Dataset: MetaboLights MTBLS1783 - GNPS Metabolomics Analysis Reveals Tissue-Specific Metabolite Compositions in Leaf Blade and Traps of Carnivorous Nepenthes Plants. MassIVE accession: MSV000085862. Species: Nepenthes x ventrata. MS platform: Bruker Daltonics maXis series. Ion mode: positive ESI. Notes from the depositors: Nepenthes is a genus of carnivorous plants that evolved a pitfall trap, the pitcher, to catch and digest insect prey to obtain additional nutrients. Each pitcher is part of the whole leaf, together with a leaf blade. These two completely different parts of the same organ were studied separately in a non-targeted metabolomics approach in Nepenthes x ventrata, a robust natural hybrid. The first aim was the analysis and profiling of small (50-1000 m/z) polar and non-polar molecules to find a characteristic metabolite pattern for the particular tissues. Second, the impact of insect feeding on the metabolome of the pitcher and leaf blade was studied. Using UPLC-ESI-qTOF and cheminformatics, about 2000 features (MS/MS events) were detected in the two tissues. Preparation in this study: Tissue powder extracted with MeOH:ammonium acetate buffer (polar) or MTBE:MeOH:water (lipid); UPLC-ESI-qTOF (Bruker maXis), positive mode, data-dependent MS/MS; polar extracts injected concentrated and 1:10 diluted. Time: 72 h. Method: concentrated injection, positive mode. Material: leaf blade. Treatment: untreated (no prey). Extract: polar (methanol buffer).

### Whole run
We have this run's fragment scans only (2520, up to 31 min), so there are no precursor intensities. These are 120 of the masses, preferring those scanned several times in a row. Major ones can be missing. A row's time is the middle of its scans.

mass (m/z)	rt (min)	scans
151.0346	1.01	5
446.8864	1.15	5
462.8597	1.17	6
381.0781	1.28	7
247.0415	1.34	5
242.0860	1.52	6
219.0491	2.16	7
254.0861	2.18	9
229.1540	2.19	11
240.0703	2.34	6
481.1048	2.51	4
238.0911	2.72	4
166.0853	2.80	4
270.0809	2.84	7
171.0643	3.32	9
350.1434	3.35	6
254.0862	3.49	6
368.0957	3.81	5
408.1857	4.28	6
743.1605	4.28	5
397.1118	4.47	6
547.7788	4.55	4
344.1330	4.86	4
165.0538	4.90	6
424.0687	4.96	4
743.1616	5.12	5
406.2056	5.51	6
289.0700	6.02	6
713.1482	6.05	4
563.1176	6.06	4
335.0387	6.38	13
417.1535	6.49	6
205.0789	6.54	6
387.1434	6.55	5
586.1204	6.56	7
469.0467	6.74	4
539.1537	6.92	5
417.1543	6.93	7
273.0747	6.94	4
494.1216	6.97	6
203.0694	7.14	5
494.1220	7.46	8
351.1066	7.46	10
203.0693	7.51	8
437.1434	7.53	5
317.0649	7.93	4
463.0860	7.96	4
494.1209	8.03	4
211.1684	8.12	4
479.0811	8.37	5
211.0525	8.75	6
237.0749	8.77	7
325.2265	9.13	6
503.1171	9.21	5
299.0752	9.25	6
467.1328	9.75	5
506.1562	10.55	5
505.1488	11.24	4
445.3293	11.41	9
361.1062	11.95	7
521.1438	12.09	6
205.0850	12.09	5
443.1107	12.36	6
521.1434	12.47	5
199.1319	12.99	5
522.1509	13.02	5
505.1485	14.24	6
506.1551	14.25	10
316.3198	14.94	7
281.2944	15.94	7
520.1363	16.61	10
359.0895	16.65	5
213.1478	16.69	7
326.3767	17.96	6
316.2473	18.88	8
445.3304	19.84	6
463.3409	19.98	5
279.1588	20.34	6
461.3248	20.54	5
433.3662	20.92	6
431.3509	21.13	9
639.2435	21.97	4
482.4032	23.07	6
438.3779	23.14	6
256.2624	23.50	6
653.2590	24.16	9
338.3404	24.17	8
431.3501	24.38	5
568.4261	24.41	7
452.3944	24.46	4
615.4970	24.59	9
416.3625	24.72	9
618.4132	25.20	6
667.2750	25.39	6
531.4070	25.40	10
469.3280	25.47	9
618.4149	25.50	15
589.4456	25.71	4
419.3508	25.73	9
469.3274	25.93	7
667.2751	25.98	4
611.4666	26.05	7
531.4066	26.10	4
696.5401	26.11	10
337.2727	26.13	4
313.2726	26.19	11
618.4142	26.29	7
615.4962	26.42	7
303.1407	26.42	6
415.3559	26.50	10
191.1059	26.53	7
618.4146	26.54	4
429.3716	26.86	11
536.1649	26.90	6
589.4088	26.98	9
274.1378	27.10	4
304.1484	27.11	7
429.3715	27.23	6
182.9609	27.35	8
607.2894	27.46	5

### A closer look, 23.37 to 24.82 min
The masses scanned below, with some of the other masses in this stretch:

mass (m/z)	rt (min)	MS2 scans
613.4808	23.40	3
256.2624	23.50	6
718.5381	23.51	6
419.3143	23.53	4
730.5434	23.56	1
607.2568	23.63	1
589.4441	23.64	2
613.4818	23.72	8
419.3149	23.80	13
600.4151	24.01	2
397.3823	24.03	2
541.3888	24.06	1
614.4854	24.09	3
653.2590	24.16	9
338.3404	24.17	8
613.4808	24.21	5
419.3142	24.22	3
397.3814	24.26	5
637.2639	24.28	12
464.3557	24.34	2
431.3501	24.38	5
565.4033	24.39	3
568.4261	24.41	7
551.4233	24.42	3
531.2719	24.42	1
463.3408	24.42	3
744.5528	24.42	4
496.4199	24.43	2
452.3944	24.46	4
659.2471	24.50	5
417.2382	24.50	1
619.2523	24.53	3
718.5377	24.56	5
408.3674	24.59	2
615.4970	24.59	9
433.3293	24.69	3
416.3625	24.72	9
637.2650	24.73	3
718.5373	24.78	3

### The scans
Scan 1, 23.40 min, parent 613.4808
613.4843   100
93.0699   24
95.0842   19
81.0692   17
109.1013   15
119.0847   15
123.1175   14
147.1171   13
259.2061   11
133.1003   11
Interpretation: Ion C39H65O5+, likely [M+H]+ of C39H64O5; structure open. Class: Glycerolipids.
Fragment ions:
- 81.0692 C6H9+
- 93.0699 C7H9+
- 95.0842 C7H11+
- 109.1013 C8H13+
- 119.0847 C9H11+
- 123.1175 C9H15+
- 133.1003 C10H13+
- 147.1171 C11H15+
- 259.2061 C18H27O+
- 613.4843 C39H65O5+ (precursor)

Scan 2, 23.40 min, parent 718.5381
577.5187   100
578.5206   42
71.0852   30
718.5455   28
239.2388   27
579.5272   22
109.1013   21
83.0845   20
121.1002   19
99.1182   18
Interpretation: The ion is C39H77NO8P+. Class: Glycerophospholipids.
Fragment ions:
- 71.0852 C5H11+
- 83.0845 C6H11+
- 109.1013 C8H13+
- 121.1002 C9H13+
- 577.5187 C37H69O4+

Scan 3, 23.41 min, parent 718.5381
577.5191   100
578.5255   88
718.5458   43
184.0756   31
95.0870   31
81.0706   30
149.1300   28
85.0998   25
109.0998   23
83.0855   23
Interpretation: The ion is C39H77NO8P+.
Fragment ions:
- 81.0706 C6H9+
- 83.0855 C6H11+
- 85.0998 C6H13+
- 109.0998 C8H13+
- 184.0756 C12H10NO+
- 577.5191 C37H69O4+
- 578.5255 C33H73NO4P+

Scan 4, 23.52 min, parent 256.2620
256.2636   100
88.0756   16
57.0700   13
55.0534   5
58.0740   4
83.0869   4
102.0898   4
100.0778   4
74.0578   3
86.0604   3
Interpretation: Ion C16H34NO+, likely [M+H]+ of C16H33NO; structure open.
Fragment ions:
- 55.0534 C4H7+
- 57.0700 C4H9+
- 86.0604 C4H8NO+
- 88.0756 C4H10NO+
- 102.0898 C5H12NO+
- 256.2636 C16H34NO+ (precursor)

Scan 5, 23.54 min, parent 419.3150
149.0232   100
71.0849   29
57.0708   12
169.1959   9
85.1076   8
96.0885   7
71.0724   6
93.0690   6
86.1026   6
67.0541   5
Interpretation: Ion C26H43O4+, likely [M+H]+ of C26H42O4; structure open.
Fragment ions:
- 57.0708 C4H9+
- 67.0541 C5H7+
- 71.0849 C5H11+
- 93.0690 C7H9+
- 149.0232 C8H5O3+
- 169.1959 C12H25+
Chance of each structure for C26H42O4 [M+H]+:
- Diisononyl phthalate, CC(C)CCCCCCOC(=O)c1ccccc1C(=O)OCCCCCCC(C)C 0.28
- Octyl decyl phthalate, CCCCCCCCCCOC(=O)c1ccccc1C(=O)OCCCCCCCC 0.08
- bis(2,6-dimethylheptyl) benzene-1,2-dicarboxylate, CC(C)CCCC(C)COC(=O)c1ccccc1C(=O)OCC(C)CCCC(C)C 0.07
- bis(2,4-dimethylheptyl) benzene-1,2-dicarboxylate, CCCC(C)CC(C)COC(=O)c1ccccc1C(=O)OCC(C)CC(C)CCC 0.04
- CCCC(C)(C)CCCOC(=O)c1ccccc1C(=O)OCCCC(C)CC(C)C 0.04
- not listed 0.49

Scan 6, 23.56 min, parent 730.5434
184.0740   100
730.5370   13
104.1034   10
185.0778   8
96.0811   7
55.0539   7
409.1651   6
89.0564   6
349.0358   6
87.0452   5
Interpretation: Fragments with one fitting formula: 96.0811 C6H10N+, 55.0539 C4H7+.

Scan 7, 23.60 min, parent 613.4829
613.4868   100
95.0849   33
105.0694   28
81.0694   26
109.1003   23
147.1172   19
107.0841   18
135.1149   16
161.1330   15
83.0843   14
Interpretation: Level 3: C39H64O5 | [M+H]+ | DG 36:6 or isomer. Only the total of carbons and double bonds is known.
Fragment ions:
- 81.0694 C6H9+
- 83.0843 C6H11+
- 95.0849 C7H11+
- 105.0694 C8H9+
- 107.0841 C8H11+
- 109.1003 C8H13+
- 147.1172 C11H15+
- 161.1330 C12H17+
- 613.4868 C39H65O5+ (precursor)

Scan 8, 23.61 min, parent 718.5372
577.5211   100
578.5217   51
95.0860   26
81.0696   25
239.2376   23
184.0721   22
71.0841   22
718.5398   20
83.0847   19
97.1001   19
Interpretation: The ion is C39H77NO8P+.
Fragment ions:
- 71.0841 C5H11+
- 81.0696 C6H9+
- 83.0847 C6H11+
- 95.0860 C7H11+
- 97.1001 C7H13+
- 184.0721 C5H15NO4P+
- 239.2376 C16H31O+
- 577.5211 C37H69O4+
- 578.5217 C33H73NO4P+
- 718.5398 C39H77NO8P+ (precursor)

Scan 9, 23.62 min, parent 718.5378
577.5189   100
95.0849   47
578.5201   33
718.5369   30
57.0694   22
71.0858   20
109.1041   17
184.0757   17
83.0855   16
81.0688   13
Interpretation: The ion is C39H77NO8P+.
Fragment ions:
- 57.0694 C4H9+
- 71.0858 C5H11+
- 81.0688 C6H9+
- 83.0855 C6H11+
- 95.0849 C7H11+
- 184.0757 C12H10NO+
- 577.5189 C37H69O4+
- 718.5369 C39H77NO8P+ (precursor)

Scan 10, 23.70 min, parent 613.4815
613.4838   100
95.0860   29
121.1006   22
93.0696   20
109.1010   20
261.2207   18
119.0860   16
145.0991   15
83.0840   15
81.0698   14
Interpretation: Ion C39H65O5+, likely [M+H]+ of C39H64O5; structure open.
Fragment ions:
- 81.0698 C6H9+
- 83.0840 C6H11+
- 93.0696 C7H9+
- 95.0860 C7H11+
- 109.1010 C8H13+
- 119.0860 C9H11+
- 121.1006 C9H13+
- 261.2207 C18H29O+
- 613.4838 C39H65O5+ (precursor)

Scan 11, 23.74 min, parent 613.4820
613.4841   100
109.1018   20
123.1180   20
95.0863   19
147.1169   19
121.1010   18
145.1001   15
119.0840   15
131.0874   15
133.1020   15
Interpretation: Ion C39H65O5+, likely [M+H]+ of C39H64O5; structure open.
Fragment ions:
- 95.0863 C7H11+
- 109.1018 C8H13+
- 119.0840 C9H11+
- 121.1010 C9H13+
- 133.1020 C10H13+
- 145.1001 C11H13+
- 147.1169 C11H15+
- 613.4841 C39H65O5+ (precursor)

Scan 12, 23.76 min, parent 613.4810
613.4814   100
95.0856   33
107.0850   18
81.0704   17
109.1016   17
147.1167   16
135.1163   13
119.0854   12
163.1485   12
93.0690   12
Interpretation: Ion C39H65O5+, likely [M+H]+ of C39H64O5; structure open.
Fragment ions:
- 81.0704 C6H9+
- 93.0690 C7H9+
- 95.0856 C7H11+
- 107.0850 C8H11+
- 109.1016 C8H13+
- 119.0854 C9H11+
- 135.1163 C10H15+
- 147.1167 C11H15+
- 163.1485 C12H19+
- 613.4814 C39H65O5+ (precursor)

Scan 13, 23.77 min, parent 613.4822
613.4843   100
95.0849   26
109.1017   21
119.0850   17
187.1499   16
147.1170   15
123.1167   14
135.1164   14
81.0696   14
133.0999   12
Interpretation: Ion C39H65O5+, likely [M+H]+ of C39H64O5; structure open.
Fragment ions:
- 81.0696 C6H9+
- 95.0849 C7H11+
- 109.1017 C8H13+
- 119.0850 C9H11+
- 123.1167 C9H15+
- 133.0999 C10H13+
- 135.1164 C10H15+
- 147.1170 C11H15+
- 613.4843 C39H65O5+ (precursor)

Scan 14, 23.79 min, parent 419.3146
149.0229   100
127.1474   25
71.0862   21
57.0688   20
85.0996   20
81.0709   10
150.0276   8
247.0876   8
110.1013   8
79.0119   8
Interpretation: The ion is C26H43O4+.
Fragment ions:
- 57.0688 C4H9+
- 71.0862 C5H11+
- 81.0709 C6H9+
- 127.1474 C9H19+
- 149.0229 C8H5O3+
Chance of each structure for C26H42O4 [M+H]+:
- Diisononyl phthalate, CC(C)CCCCCCOC(=O)c1ccccc1C(=O)OCCCCCCC(C)C 0.07
- Maxacalcitol, C=C1C(=CC=C2CCCC3(C)C2CCC3C(C)OCCC(C)(C)O)CC(O)CC1O 0.05
- Octyl decyl phthalate, CCCCCCCCCCOC(=O)c1ccccc1C(=O)OCCCCCCCC 0.04
- not listed 0.84

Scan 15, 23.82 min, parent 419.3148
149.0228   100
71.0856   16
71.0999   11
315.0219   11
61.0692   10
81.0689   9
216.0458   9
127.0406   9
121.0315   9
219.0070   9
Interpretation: The ion is C26H43O4+.
Fragment ions:
- 71.0856 C5H11+
- 81.0689 C6H9+
- 149.0228 C8H5O3+
Chance of each structure for C26H42O4 [M+H]+:
- Diisononyl phthalate, CC(C)CCCCCCOC(=O)c1ccccc1C(=O)OCCCCCCC(C)C 0.21
- Octyl decyl phthalate, CCCCCCCCCCOC(=O)c1ccccc1C(=O)OCCCCCCCC 0.05
- bis(4,6-dimethylheptyl) benzene-1,2-dicarboxylate, CC(C)CC(C)CCCOC(=O)c1ccccc1C(=O)OCCCC(C)CC(C)C 0.03
- not listed 0.71

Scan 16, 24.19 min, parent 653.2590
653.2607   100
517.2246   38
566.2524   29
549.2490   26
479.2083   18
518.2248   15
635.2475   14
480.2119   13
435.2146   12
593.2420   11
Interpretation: Ion formula probably C36H37N4O8+.
Fragment ions:
- 518.2248 C29H32N3O6+
- 593.2420 C34H33N4O6+
- 635.2475 C36H35N4O7+
- 653.2607 C36H37N4O8+ (precursor)

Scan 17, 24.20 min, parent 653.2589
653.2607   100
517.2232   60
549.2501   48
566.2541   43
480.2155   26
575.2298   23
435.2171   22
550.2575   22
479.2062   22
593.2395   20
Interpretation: Ion formula probably C36H37N4O8+.
Fragment ions:
- 480.2155 C31H30NO4+
- 566.2541 C35H36NO6+
- 575.2298 C34H31N4O5+
- 593.2395 C34H33N4O6+
- 653.2607 C36H37N4O8+ (precursor)

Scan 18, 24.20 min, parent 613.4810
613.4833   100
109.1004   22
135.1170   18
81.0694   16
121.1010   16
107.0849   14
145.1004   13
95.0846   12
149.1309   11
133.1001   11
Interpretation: Ion formula probably C39H65O5+.
Fragment ions:
- 81.0694 C6H9+
- 95.0846 C7H11+
- 107.0849 C8H11+
- 109.1004 C8H13+
- 121.1010 C9H13+
- 133.1001 C10H13+
- 135.1170 C10H15+
- 145.1004 C11H13+
- 149.1309 C11H17+
- 613.4833 C39H65O5+ (precursor)

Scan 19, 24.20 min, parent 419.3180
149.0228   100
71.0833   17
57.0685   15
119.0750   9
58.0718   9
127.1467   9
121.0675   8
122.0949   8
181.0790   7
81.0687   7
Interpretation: Fragments with one fitting formula: 127.1467 C9H19+, 57.0685 C4H9+. Formula candidates: C23H47O4S+, score 0.15.

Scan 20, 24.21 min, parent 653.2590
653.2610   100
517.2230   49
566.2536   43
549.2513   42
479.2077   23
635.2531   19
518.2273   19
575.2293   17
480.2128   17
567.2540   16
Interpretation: Ion formula probably C36H37N4O8+.
Fragment ions:
- 549.2513 C33H33N4O4+
- 566.2536 C35H36NO6+
- 575.2293 C34H31N4O5+
- 635.2531 C36H35N4O7+
- 653.2610 C36H37N4O8+ (precursor)

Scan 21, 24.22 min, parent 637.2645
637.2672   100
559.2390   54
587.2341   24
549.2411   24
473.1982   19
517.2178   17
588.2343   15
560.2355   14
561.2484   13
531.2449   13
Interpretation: Ion formula probably C36H37N4O7+. A better scan would help confirm this.
Fragment ions:
- 549.2411 C34H33N2O5+
- 559.2390 C32H35N2O7+
- 560.2355 C31H34N3O7+
- 561.2484 C34H33N4O4+
- 588.2343 C35H32N4O5+•
- 637.2672 C36H37N4O7+ (precursor)

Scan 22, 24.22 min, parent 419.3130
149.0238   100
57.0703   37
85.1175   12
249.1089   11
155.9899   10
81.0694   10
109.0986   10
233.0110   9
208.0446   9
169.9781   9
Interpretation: Ion C26H43O4+, likely [M+H]+ of C26H42O4; structure open. Class: Benzene and substituted derivatives.
Fragment ions:
- 57.0703 C4H9+
- 81.0694 C6H9+
- 149.0238 C8H5O3+

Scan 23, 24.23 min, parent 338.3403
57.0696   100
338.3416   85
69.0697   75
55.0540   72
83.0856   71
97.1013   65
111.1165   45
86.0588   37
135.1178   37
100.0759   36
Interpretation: A weak lead: FA 22:1 amide, C22H43NO, [M+H]+.
Fragment ions:
- 55.0540 C4H7+
- 57.0696 C4H9+
- 69.0697 C5H9+
- 83.0856 C6H11+
- 86.0588 C4H8NO+
- 97.1013 C7H13+
- 100.0759 C5H10NO+
- 111.1165 C8H15+
- 338.3416 C22H44NO+ (precursor)

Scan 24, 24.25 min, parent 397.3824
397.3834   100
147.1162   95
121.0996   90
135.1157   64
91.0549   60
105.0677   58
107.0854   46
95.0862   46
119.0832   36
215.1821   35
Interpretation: Ion formula probably C29H49+.
Fragment ions:
- 91.0549 C7H7+
- 95.0862 C7H11+
- 107.0854 C8H11+
- 121.0996 C9H13+
- 135.1157 C10H15+
- 147.1162 C11H15+
- 397.3834 C29H49+ (precursor)

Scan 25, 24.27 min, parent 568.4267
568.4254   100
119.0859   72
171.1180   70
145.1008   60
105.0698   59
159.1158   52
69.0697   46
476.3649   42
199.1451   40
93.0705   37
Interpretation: Fragments with one fitting formula: 145.1008 C11H13+, 119.0859 C9H11+, 105.0698 C8H9+, 93.0705 C7H9+, 69.0697 C5H9+.

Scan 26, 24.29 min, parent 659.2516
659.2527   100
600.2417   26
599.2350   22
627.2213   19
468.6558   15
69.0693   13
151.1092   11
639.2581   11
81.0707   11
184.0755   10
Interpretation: Losses from the precursor: C2H4O2 to 599.2350. Fragments with one fitting formula: 81.0707 C6H9+, 69.0693 C5H9+.

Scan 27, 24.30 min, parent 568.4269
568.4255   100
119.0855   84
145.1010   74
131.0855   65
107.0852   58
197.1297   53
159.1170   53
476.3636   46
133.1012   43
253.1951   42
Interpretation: Fragments with one fitting formula: 159.1170 C12H15+, 145.1010 C11H13+, 133.1012 C10H13+, 131.0855 C10H11+, 119.0855 C9H11+, 107.0852 C8H11+.

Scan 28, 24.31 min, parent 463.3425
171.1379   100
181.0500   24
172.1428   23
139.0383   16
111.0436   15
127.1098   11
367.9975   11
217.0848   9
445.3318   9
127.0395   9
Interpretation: Ion formula probably C28H47O5+. A better scan would help confirm this.
Fragment ions:
- 111.0436 C6H7O2+
- 127.0395 C6H7O3+
- 139.0383 C7H7O3+
- 171.1379 C10H19O2+
- 181.0500 C9H9O4+
- 217.0848 C13H13O3+
- 445.3318 C28H45O4+

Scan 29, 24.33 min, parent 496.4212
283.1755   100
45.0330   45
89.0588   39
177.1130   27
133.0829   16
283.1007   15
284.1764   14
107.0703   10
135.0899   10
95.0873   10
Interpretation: Ion C26H58NO7+, likely [M+NH4]+ of C26H54O7; structure open. A better scan would help confirm this.
Fragment ions:
- 45.0330 C2H5O+
- 107.0703 C4H11O3+
- 283.1755 C12H27O7+
Chance of each structure for C26H54O7 [M+NH4]+:
- 3,6,9,12,15,18-Hexaoxadotriacontan-1-ol, CCCCCCCCCCCCCCOCCOCCOCCOCCOCCOCCO 0.28
- CCCCCCCCCCCCC(C)OCCOCCOCCOCCOCCOCCO (in silico) 0.05
- not listed 0.67

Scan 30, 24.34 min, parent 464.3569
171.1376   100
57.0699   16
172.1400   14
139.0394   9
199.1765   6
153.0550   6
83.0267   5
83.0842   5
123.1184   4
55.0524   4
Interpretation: [M+NH4]+ of C24H46O7; best candidate, uncertain: Tetraethylene glycol di(2-ethylhexanoate), CCCCC(CC)C(=O)OCCOCCOCCOCCOC(=O)C(CC)CCCC.
Fragment ions:
- 57.0699 C4H9+
- 83.0842 C6H11+
- 139.0394 C7H7O3+
- 153.0550 C8H9O3+
- 171.1376 C10H19O2+
Chance of each structure for C24H46O7 [M+NH4]+:
- Tetraethylene glycol di(2-ethylhexanoate), CCCCC(CC)C(=O)OCCOCCOCCOCCOC(=O)C(CC)CCCC 0.60
- CCCCCCCC(=O)OCCOCCOCCOCCOC(=O)C(CC)CCCC 0.09
- not listed 0.31

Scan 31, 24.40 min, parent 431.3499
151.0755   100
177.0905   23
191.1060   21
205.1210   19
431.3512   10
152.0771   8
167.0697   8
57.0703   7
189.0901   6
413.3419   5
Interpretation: The ion is C28H47O3+.
Fragment ions:
- 57.0703 C4H9+
- 151.0755 C9H11O2+
- 167.0697 C9H11O3+
- 177.0905 C11H13O2+
- 189.0901 C12H13O2+
- 191.1060 C12H15O2+
- 205.1210 C13H17O2+
- 413.3419 C28H45O2+
- 431.3512 C28H47O3+ (precursor)

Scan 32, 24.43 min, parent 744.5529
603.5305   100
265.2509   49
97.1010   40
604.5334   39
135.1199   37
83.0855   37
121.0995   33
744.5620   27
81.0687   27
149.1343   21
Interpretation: PE 36:2, C41H78NO8P, [M+H]+; phosphatidylethanolamine by its class-specific fragments. Only the total of carbons and double bonds is known.
Fragment ions:
- 81.0687 C6H9+
- 83.0855 C6H11+
- 97.1010 C7H13+
- 265.2509 C18H33O+
- 603.5305 C39H71O4+

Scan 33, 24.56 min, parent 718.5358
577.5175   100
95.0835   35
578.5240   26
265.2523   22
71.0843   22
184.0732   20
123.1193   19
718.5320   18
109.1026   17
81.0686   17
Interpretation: The ion is C39H77NO8P+.
Fragment ions:
- 71.0843 C5H11+
- 81.0686 C6H9+
- 184.0732 C5H15NO4P+
- 265.2523 C18H33O+
- 577.5175 C37H69O4+
- 578.5240 C33H73NO4P+
- 718.5320 C39H77NO8P+ (precursor)

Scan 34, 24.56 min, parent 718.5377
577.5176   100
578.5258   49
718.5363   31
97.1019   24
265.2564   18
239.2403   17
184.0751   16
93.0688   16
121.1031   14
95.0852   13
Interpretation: The ion is C39H77NO8P+. Class: Glycerophospholipids.
Fragment ions:
- 93.0688 C7H9+
- 95.0852 C7H11+
- 97.1019 C7H13+
- 184.0751 C12H10NO+
- 577.5176 C37H69O4+
- 578.5258 C33H73NO4P+
- 718.5363 C39H77NO8P+ (precursor)

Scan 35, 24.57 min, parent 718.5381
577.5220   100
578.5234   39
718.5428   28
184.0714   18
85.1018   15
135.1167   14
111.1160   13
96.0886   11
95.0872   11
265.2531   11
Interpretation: The ion is C39H77NO8P+.
Fragment ions:
- 85.1018 C6H13+
- 111.1160 C8H15+
- 135.1167 C10H15+
- 184.0714 C5H15NO4P+
- 265.2531 C18H33O+
- 718.5428 C39H77NO8P+ (precursor)

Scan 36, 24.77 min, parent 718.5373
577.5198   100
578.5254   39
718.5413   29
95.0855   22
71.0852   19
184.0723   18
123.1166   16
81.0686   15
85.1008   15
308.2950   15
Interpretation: The ion is C39H77NO8P+.
Fragment ions:
- 71.0852 C5H11+
- 81.0686 C6H9+
- 85.1008 C6H13+
- 95.0855 C7H11+
- 123.1166 C9H15+
- 184.0723 C5H15NO4P+
- 308.2950 C20H38NO+
- 577.5198 C37H69O4+
- 718.5413 C39H77NO8P+ (precursor)

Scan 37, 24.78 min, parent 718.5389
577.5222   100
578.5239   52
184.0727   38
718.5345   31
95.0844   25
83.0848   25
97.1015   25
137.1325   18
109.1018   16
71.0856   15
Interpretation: The ion is C39H77NO8P+.
Fragment ions:
- 71.0856 C5H11+
- 83.0848 C6H11+
- 95.0844 C7H11+
- 97.1015 C7H13+
- 109.1018 C8H13+
- 137.1325 C10H17+
- 184.0727 C5H15NO4P+
- 578.5239 C33H73NO4P+
- 718.5345 C39H77NO8P+ (precursor)

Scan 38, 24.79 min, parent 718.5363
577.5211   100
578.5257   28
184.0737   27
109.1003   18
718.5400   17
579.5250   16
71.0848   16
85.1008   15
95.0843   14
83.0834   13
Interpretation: The ion is C39H77NO8P+.
Fragment ions:
- 71.0848 C5H11+
- 85.1008 C6H13+
- 95.0843 C7H11+
- 109.1003 C8H13+
- 184.0737 C5H15NO4P+
- 577.5211 C37H69O4+
- 718.5400 C39H77NO8P+ (precursor)

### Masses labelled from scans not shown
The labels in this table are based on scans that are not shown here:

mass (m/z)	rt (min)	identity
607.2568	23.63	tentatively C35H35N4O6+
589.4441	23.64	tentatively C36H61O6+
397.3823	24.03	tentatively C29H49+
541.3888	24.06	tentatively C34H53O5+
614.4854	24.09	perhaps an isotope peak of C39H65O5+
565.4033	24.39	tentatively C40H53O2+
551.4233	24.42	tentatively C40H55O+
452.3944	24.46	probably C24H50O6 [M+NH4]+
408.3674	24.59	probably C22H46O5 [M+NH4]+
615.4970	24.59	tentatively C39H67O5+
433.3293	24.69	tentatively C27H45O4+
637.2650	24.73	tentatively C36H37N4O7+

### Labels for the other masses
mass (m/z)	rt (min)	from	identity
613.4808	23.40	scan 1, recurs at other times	probably C39H64O5 [M+H]+ (perhaps background, or a peak's tail)
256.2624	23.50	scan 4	probably C16H33NO [M+H]+
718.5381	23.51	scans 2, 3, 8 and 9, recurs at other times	C39H77NO8P+ (perhaps background, or a peak's tail)
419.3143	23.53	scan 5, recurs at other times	probably C26H42O4 [M+H]+ (perhaps background, or a peak's tail)
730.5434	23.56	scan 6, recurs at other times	not assigned (perhaps background, or a peak's tail)
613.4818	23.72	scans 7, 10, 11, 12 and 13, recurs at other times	tentatively DG 36:6 or an isomer, C39H64O5 [M+H]+ (perhaps background, or a peak's tail)
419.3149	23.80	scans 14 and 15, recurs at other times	C26H43O4+ (perhaps background, or a peak's tail)
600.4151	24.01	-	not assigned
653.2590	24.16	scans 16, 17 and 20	tentatively C36H37N4O8+
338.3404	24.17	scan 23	tentatively FA 22:1 amide, C22H43NO [M+H]+, usually a lab contaminant
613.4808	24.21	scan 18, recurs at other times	tentatively C39H65O5+ (perhaps background, or a peak's tail)
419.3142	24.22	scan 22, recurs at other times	probably C26H42O4 [M+H]+ (perhaps background, or a peak's tail)
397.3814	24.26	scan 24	tentatively C29H49+
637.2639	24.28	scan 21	tentatively C36H37N4O7+
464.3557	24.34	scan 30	tentatively Tetraethylene glycol di(2-ethylhexanoate), C24H46O7 [M+NH4]+, usually a lab contaminant
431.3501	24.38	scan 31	C28H47O3+
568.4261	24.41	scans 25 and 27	not assigned
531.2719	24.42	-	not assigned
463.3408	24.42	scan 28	tentatively C28H47O5+
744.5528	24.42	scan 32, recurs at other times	PE 36:2, C41H78NO8P [M+H]+ (perhaps background, or a peak's tail)
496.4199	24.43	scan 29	probably C26H54O7 [M+NH4]+
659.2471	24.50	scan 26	not assigned
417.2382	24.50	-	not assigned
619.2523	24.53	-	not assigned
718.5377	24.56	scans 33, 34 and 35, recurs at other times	C39H77NO8P+ (perhaps background, or a peak's tail)
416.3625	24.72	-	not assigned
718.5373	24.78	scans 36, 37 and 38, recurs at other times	C39H77NO8P+ (perhaps background, or a peak's tail)